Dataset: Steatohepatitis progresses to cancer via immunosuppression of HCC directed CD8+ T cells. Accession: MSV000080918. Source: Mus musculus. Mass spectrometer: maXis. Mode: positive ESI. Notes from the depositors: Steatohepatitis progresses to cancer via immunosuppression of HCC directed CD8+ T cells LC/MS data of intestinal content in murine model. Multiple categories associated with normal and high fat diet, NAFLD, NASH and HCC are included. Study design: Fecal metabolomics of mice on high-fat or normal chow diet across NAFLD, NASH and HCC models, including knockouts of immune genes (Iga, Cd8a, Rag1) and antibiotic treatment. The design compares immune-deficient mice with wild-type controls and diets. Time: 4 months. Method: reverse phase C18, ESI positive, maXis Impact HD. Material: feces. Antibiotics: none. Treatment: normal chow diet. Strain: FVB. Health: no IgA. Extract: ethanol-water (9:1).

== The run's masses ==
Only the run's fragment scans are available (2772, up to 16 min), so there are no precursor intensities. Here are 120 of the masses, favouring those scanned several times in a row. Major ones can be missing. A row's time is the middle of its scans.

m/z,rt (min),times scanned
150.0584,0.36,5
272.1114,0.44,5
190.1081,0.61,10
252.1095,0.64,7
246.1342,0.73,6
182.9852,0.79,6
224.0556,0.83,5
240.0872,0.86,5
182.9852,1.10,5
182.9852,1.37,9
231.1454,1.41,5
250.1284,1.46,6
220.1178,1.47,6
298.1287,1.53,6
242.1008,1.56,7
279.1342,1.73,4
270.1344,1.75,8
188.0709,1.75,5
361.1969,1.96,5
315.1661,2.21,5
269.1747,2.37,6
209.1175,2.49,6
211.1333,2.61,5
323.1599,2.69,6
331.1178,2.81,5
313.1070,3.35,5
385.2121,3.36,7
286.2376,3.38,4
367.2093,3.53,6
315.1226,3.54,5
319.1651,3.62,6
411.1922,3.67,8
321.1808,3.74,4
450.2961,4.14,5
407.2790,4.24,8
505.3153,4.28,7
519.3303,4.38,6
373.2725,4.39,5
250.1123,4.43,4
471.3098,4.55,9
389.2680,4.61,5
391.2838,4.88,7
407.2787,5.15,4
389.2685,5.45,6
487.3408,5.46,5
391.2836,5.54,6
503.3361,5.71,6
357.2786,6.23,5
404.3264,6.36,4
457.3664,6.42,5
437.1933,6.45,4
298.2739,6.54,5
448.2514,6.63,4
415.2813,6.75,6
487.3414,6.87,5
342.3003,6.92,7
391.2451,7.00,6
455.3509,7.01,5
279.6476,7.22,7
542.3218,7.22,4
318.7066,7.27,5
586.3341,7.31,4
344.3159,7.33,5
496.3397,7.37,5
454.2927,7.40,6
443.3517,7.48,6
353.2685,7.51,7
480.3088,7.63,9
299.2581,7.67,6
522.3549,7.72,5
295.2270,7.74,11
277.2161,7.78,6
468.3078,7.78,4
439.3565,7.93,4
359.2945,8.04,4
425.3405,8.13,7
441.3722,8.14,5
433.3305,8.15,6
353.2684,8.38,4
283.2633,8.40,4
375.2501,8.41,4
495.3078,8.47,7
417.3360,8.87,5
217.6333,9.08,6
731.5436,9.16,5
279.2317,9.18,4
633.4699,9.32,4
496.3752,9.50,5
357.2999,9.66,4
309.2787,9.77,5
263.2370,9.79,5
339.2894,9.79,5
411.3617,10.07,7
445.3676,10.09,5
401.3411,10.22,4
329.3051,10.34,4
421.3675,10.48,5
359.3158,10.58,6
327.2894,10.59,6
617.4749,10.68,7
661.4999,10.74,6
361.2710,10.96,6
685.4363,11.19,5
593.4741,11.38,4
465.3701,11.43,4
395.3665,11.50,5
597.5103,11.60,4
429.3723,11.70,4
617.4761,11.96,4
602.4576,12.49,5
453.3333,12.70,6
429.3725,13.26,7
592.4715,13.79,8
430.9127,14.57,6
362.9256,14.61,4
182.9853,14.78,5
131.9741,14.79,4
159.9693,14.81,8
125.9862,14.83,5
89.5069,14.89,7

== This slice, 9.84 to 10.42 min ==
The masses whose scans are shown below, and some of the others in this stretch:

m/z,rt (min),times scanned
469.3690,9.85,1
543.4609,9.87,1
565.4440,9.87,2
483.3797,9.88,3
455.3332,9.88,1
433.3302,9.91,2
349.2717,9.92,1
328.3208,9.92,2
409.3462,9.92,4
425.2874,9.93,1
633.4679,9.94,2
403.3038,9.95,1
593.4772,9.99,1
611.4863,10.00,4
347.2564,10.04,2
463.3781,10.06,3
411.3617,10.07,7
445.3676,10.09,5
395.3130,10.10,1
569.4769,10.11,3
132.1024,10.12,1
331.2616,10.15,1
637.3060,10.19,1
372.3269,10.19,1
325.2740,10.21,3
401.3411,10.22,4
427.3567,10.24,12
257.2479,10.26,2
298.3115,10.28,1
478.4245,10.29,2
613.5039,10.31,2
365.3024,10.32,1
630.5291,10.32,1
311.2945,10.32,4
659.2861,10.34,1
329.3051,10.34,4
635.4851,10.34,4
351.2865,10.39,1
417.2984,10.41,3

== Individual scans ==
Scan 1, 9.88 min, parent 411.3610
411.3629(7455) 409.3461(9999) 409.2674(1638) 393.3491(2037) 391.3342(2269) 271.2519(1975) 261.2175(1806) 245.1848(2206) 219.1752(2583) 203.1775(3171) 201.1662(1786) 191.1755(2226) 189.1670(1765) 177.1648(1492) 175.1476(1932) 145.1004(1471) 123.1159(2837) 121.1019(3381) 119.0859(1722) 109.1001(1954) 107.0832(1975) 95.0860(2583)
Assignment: Composition C29H47O+; not identified further.

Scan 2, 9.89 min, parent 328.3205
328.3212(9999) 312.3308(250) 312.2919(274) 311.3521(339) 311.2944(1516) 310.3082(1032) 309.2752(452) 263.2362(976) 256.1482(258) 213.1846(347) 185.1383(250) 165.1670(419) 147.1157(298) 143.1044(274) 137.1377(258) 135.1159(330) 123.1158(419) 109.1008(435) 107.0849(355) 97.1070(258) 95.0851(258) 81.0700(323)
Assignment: [M+H]+ of C20H41NO2; a weak lead is NAE 18:0, CCCCCCCCCCCCCCCCCC(=O)NCCO or something close to it.

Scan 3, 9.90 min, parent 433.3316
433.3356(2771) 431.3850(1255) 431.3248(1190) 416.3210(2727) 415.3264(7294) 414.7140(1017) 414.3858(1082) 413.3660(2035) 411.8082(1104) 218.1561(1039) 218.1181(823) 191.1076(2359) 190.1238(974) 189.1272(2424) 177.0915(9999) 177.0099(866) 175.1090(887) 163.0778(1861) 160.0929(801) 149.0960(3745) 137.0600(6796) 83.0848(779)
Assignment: Composition C27H45O4+; not identified further.
Peak formulas, by exact mass: 83.0848: C6H11+; 137.0600: C8H9O2+; 149.0960: C10H13O+; 177.0915: C11H13O2+; 189.1272: C13H17O+; 433.3356: precursor

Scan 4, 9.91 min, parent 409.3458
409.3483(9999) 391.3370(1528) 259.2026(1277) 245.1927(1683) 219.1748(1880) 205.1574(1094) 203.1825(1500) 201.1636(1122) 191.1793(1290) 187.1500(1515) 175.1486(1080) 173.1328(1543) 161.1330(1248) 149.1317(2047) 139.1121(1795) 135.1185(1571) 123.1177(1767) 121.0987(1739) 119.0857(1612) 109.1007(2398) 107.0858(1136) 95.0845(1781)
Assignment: Composition C29H45O+; not identified further. A better scan would help confirm this.
Peak formulas, by exact mass: 95.0845: C7H11+; 107.0858: C8H11+; 109.1007: C8H13+; 119.0857: C9H11+; 139.1121: C9H15O+; 149.1317: C11H17+; 161.1330: C12H17+; 173.1328: C13H17+; 175.1486: C13H19+; 191.1793: C14H23+; 201.1636: C15H21+; 205.1574: C14H21O+; 219.1748: C15H23O+; 391.3370: C29H43+; 409.3483: precursor

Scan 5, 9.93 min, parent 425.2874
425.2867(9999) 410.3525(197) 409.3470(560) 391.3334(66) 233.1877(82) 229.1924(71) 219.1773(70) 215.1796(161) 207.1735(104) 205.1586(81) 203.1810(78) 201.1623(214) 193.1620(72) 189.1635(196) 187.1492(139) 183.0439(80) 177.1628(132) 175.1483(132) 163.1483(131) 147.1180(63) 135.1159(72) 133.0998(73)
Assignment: Ion formula probably C22H42NaO6+. Another ion of the same compound would help confirm this.
Peak formulas, by exact mass: 135.1159: C10H15+; 163.1483: C12H19+; 175.1483: C13H19+; 177.1628: C13H21+; 189.1635: C14H21+; 201.1623: C15H21+; 205.1586: C14H21O+; 207.1735: C14H23O+; 215.1796: C16H23+; 233.1877: C14H26NaO+; 425.2867: precursor

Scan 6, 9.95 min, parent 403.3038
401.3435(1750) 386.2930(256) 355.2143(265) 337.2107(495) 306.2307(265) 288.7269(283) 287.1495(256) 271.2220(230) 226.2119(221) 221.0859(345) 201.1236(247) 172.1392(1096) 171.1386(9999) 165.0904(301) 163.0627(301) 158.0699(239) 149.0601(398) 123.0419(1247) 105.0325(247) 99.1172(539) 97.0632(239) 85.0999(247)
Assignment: Tentatively Triethylene glycol bis(2-ethylhexanoate), CCCCC(CC)C(=O)OCCOCCOCCOC(=O)C(CC)CCCC (C22H42O6, [M+H]+).
Structure candidates for C22H42O6 [M+H]+, most likely first: 0.62 Triethylene glycol bis(2-ethylhexanoate), CCCCC(CC)C(=O)OCCOCCOCCOC(=O)C(CC)CCCC; 0.38 something else
Peak formulas, by exact mass: 99.1172: C7H15+; 171.1386: C10H19O2+

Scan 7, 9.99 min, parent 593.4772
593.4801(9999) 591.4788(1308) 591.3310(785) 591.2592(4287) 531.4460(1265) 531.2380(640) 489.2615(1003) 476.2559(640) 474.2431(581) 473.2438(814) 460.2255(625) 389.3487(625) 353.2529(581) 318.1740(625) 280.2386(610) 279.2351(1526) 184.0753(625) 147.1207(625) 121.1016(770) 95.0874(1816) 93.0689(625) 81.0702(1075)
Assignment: Fragments with one fitting formula: 121.1016 C9H13+, 93.0689 C7H9+, 81.0702 C6H9+.

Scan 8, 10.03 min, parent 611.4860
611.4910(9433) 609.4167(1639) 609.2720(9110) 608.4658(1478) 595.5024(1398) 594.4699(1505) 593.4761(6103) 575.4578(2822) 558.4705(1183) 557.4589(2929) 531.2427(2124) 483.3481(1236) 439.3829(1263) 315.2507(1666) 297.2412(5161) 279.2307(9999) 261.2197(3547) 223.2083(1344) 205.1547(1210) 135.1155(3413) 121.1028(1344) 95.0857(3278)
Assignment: Ion formula probably C36H67O7+. A better scan would help confirm this.

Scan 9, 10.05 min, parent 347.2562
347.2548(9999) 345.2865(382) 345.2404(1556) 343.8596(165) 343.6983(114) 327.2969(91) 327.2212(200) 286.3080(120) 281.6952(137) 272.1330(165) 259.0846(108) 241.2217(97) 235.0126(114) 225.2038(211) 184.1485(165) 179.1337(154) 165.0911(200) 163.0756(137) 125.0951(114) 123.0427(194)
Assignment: Ion formula probably C20H36NaO3+. A better scan would help confirm this.

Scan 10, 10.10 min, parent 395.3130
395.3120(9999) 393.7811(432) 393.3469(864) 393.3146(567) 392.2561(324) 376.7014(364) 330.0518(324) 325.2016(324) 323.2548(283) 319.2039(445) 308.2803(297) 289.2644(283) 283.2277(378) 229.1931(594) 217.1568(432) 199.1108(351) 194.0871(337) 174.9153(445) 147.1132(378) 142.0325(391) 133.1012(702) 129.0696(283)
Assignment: Fragments with one fitting formula: 133.1012 C10H13+, 129.0696 C10H9+.

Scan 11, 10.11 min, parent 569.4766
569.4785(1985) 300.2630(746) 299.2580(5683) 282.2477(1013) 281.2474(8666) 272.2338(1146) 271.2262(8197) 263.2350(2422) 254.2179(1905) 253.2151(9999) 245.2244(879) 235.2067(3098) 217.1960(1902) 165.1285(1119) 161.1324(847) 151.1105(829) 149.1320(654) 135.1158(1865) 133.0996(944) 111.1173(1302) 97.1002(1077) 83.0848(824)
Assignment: Ion formula probably C34H65O6+.
Peak formulas, by exact mass: 83.0848: C6H11+; 97.1002: C7H13+; 111.1173: C8H15+; 135.1158: C10H15+; 149.1320: C11H17+; 161.1324: C12H17+; 217.1960: C16H25+; 253.2151: C16H29O2+; 263.2350: C18H31O+; 271.2262: C16H31O3+; 281.2474: C18H33O2+; 299.2580: C18H35O3+; 569.4785: precursor

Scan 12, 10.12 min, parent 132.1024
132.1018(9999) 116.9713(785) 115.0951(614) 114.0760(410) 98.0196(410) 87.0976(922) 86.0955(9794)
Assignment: [M+H]+ of C6H13NO2; a weak lead is Leucine, CC(C)CC(N)C(=O)O or something close to it.
Peak formulas, by exact mass: 86.0955: C5H12N+; 132.1018: precursor

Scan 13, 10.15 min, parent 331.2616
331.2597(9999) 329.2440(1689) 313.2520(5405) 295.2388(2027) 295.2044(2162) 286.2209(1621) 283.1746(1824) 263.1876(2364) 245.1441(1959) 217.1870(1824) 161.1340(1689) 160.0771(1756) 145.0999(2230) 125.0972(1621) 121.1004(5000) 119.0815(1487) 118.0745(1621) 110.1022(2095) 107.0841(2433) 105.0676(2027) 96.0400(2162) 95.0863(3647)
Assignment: Losses from the precursor: 2 H2O to 295.2388. Fragments with one fitting formula: 121.1004 C9H13+, 95.0863 C7H11+. Candidate ion formulas, none certain: C22H35O2+ 0.37.

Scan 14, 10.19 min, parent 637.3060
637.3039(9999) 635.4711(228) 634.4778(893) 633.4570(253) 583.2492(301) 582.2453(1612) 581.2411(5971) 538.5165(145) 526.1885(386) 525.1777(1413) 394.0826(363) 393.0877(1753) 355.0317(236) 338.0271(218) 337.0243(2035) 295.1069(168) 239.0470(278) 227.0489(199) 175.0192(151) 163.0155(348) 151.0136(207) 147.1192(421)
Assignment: Ion formula probably C33H51O8P2+.
Structure candidates for C33H50O8P2 [M+H]+, most likely first: 0.47 CC(C)(C)c1ccc(OP2(=O)OCC3(CO2)COP(=O)(Oc2ccc(C(C)(C)C)cc2C(C)(C)C)OC3)c(C(C)(C)C)c1; 0.53 something else
Peak formulas, by exact mass: 163.0155: C5H8O4P+; 239.0470: C11H12O4P+; 393.0877: C15H23O8P2+; 525.1777: C25H35O8P2+; 581.2411: C29H43O8P2+; 637.3039: precursor

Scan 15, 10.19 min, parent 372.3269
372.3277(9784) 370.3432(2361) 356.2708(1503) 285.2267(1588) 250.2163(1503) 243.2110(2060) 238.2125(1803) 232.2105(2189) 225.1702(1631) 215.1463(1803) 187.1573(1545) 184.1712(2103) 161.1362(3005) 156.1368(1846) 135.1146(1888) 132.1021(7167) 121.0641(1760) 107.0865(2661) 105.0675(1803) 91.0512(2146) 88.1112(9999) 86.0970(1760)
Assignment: Ion formula probably C25H42NO+. A better scan would help confirm this. Some main peaks are unassigned, so the spectrum may be mixed.

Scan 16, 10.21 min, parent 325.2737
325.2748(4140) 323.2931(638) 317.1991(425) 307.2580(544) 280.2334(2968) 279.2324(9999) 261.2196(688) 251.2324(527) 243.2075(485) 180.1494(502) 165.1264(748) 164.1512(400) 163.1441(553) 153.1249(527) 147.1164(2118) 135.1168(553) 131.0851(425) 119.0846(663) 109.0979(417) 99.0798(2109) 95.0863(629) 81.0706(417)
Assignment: Tentatively the lipid FA 18:2;O ethyl ester (C20H36O3, [M+H]+).
Peak formulas, by exact mass: 81.0706: C6H9+; 95.0863: C7H11+; 99.0798: C6H11O+; 119.0846: C9H11+; 131.0851: C10H11+; 135.1168: C10H15+; 147.1164: C11H15+; 165.1264: C11H17O+; 261.2196: C18H29O+; 279.2324: C18H31O2+; 325.2748: precursor

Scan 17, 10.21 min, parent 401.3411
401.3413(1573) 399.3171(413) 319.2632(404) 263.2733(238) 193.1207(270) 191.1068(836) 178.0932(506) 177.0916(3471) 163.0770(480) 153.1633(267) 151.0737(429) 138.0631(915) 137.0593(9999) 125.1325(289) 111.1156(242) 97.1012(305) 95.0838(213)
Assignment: Composition C27H45O2+; not identified further.
Peak formulas, by exact mass: 137.0593: C8H9O2+; 177.0916: C11H13O2+; 191.1068: C12H15O2+; 319.2632: C21H35O2+; 401.3413: precursor

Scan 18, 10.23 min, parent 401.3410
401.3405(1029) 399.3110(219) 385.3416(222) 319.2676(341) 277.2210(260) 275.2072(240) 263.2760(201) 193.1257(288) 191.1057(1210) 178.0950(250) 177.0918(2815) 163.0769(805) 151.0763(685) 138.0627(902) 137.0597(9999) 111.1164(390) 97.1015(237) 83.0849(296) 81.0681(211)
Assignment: Composition C27H45O2+; not identified further. A better scan would help confirm this.
Peak formulas, by exact mass: 137.0597: C8H9O2+; 191.1057: C12H15O2+; 401.3405: precursor

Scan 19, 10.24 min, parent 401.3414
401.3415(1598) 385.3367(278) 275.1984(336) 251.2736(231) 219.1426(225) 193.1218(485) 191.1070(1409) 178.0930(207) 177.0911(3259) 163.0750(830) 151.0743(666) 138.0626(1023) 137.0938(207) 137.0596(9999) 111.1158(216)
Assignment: Composition C27H45O2+; not identified further.
Peak formulas, by exact mass: 137.0596: C8H9O2+; 151.0743: C9H11O2+; 163.0750: C10H11O2+; 177.0911: C11H13O2+; 191.1070: C12H15O2+; 193.1218: C12H17O2+; 401.3415: precursor

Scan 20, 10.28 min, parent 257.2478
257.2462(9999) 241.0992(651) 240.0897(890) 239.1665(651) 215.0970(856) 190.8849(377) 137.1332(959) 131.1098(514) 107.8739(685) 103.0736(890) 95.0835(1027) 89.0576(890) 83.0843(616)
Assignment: Ion C16H33O2+, likely [M+H]+ of C16H32O2; structure open.

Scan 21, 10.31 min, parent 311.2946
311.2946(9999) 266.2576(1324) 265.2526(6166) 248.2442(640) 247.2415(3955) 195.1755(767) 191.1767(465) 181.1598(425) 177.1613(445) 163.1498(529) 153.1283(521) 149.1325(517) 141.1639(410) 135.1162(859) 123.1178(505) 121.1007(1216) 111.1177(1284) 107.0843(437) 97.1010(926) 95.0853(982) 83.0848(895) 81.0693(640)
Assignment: Ion C20H39O2+, likely [M+H]+ of C20H38O2; structure open.
Peak formulas, by exact mass: 81.0693: C6H9+; 83.0848: C6H11+; 95.0853: C7H11+; 97.1010: C7H13+; 107.0843: C8H11+; 121.1007: C9H13+; 135.1162: C10H15+; 141.1639: C10H21+; 149.1325: C11H17+; 247.2415: C18H31+; 265.2526: C18H33O+; 311.2946: precursor

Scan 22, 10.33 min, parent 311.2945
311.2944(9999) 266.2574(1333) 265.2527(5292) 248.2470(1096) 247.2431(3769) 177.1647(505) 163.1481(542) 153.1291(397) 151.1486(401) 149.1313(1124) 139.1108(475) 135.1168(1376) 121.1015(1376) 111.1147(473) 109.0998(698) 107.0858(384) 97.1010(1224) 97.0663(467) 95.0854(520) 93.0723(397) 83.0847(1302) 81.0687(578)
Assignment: Ion C20H39O2+, likely [M+H]+ of C20H38O2; structure open.
Peak formulas, by exact mass: 81.0687: C6H9+; 83.0847: C6H11+; 95.0854: C7H11+; 97.1010: C7H13+; 107.0858: C8H11+; 121.1015: C9H13+; 135.1168: C10H15+; 139.1108: C9H15O+; 149.1313: C11H17+; 151.1486: C11H19+; 163.1481: C12H19+; 265.2527: C18H33O+; 311.2944: precursor

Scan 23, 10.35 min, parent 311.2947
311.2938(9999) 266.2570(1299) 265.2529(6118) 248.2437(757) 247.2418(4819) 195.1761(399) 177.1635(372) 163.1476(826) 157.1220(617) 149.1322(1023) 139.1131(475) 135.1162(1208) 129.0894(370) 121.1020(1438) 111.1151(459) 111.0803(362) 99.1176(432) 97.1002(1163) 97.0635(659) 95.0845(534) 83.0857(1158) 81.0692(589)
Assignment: Ion C20H39O2+, likely [M+H]+ of C20H38O2; structure open.
Peak formulas, by exact mass: 81.0692: C6H9+; 83.0857: C6H11+; 95.0845: C7H11+; 97.1002: C7H13+; 99.1176: C7H15+; 111.0803: C7H11O+; 121.1020: C9H13+; 135.1162: C10H15+; 149.1322: C11H17+; 157.1220: C9H17O2+; 163.1476: C12H19+; 247.2418: C18H31+; 265.2529: C18H33O+; 311.2938: precursor

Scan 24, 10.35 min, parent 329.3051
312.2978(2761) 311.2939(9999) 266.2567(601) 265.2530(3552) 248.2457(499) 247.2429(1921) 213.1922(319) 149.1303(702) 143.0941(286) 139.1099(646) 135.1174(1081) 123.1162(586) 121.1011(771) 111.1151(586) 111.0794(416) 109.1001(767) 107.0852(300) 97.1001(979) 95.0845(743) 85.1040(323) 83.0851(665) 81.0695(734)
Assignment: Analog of Methyl 12-hydroxyoctadecanoate (CCCCCCC(O)CCCCCCCCCCC(=O)OC); mass difference +14.0157, +CH2. Likely C20H40O3, observed as [M+H]+. The formula is firmer than the structure.
Peak formulas, by exact mass: 81.0695: C6H9+; 83.0851: C6H11+; 95.0845: C7H11+; 97.1001: C7H13+; 107.0852: C8H11+; 109.1001: C8H13+; 111.0794: C7H11O+; 121.1011: C9H13+; 123.1162: C9H15+; 135.1174: C10H15+; 247.2429: C18H31+; 265.2530: C18H33O+; 311.2939: C20H39O2+

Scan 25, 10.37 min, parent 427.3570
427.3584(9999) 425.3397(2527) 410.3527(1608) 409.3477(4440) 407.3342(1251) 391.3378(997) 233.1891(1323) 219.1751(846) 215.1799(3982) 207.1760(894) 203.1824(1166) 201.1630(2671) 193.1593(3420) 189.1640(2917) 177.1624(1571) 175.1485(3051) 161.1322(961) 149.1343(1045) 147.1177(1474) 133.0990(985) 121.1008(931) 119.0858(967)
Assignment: Composition C29H47O2+; not identified further.
Peak formulas, by exact mass: 119.0858: C9H11+; 121.1008: C9H13+; 161.1322: C12H17+; 175.1485: C13H19+; 177.1624: C13H21+; 189.1640: C14H21+; 193.1593: C13H21O+; 201.1630: C15H21+; 215.1799: C16H23+; 219.1751: C15H23O+; 233.1891: C16H25O+; 409.3477: C29H45O+; 427.3584: precursor

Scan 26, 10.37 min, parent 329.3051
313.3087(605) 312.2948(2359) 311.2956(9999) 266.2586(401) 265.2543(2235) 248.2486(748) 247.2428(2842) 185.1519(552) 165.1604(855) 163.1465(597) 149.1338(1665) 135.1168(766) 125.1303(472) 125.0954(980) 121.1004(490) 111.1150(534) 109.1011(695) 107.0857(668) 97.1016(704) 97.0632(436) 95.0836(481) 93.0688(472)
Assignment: Ion C20H41O3+, likely [M+H]+ of C20H40O3; structure open.
Structure candidates for C20H40O3 [M+H]+, most likely first: 0.09 ethyl 12-hydroxyoctadecanoate, CCCCCCC(O)CCCCCCCCCCC(=O)OCC; 0.07 ethyl 10-hydroxyoctadecanoate, CCCCCCCCC(O)CCCCCCCCC(=O)OCC; 0.06 ethyl 9-hydroxyoctadecanoate, CCCCCCCCCC(O)CCCCCCCC(=O)OCC; 0.78 something else
Peak formulas, by exact mass: 93.0688: C7H9+; 97.1016: C7H13+; 107.0857: C8H11+; 109.1011: C8H13+; 121.1004: C9H13+; 125.0954: C8H13O+; 135.1168: C10H15+; 247.2428: C18H31+; 311.2956: C20H39O2+

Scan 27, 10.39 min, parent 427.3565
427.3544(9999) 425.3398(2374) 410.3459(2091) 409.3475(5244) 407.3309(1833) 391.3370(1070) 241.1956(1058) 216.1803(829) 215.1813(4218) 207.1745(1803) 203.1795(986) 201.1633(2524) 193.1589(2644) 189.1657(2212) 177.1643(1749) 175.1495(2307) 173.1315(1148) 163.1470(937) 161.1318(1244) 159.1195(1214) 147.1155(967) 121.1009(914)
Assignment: Composition C29H47O2+; not identified further.
Peak formulas, by exact mass: 121.1009: C9H13+; 161.1318: C12H17+; 163.1470: C12H19+; 173.1315: C13H17+; 177.1643: C13H21+; 193.1589: C13H21O+; 201.1633: C15H21+; 203.1795: C15H23+; 207.1745: C14H23O+; 241.1956: C18H25+; 391.3370: C29H43+; 409.3475: C29H45O+; 427.3544: precursor

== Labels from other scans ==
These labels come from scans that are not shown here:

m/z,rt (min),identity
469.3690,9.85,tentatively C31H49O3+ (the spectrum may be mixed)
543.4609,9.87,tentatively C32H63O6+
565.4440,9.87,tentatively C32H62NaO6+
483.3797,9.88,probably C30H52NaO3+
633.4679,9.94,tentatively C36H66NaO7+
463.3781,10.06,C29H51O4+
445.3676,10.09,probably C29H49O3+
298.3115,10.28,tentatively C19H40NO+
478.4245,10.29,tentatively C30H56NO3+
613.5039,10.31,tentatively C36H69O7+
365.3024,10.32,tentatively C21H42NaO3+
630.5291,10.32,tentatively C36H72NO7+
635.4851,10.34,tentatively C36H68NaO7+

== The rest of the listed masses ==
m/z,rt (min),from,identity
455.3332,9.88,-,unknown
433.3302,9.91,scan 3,C27H45O4+
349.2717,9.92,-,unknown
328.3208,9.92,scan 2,"tentatively NAE 18:0 or an isomer, C20H41NO2 [M+H]+"
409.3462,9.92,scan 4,probably C29H45O+
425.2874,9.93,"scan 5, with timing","probably [M+Na]+ of the molecule that gives 403.3038 (tentatively Triethylene glycol bis(2-ethylhexanoate)), usually a lab contaminant"
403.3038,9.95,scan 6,"tentatively Triethylene glycol bis(2-ethylhexanoate), C22H42O6 [M+H]+, usually a lab contaminant"
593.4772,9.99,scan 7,unknown
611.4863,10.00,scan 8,tentatively C36H67O7+
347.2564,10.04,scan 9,tentatively C20H36NaO3+
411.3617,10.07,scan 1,probably C29H47O+
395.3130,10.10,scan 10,unknown
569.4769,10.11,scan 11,tentatively C34H65O6+
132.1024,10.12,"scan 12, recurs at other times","tentatively Leucine or an isomer, C6H13NO2 [M+H]+ (perhaps background, or a peak's tail)"
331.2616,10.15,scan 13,unknown
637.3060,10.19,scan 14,tentatively C33H51O8P2+
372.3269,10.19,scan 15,tentatively C25H42NO+ (the spectrum may be mixed)
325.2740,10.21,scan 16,"tentatively FA 18:2;O ethyl ester, C20H36O3 [M+H]+"
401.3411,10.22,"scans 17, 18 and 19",C27H45O2+
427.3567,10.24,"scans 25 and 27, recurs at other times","C29H47O2+ (perhaps background, or a peak's tail)"
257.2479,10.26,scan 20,probably C16H32O2 [M+H]+
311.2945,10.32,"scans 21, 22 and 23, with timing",probably [M+H-H2O]+ of the molecule that gives 329.3051 (C20H40O3)
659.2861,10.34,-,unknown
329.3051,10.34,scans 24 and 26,probably C20H40O3 [M+H]+
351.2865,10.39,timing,probably [M+Na]+ of the molecule that gives 329.3051 (C20H40O3)
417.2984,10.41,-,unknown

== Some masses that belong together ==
- At 9.95 min, 2 masses probably come from one molecule, tentatively Triethylene glycol bis(2-ethylhexanoate) (C22H42O6), usually a lab contaminant: 403.3038 [M+H]+ and 425.2874 [M+Na]+.
- At 10.34 min, 3 masses probably come from one molecule, C20H40O3: 329.3051 [M+H]+, 351.2865 [M+Na]+ and 311.2945 [M+H-H2O]+.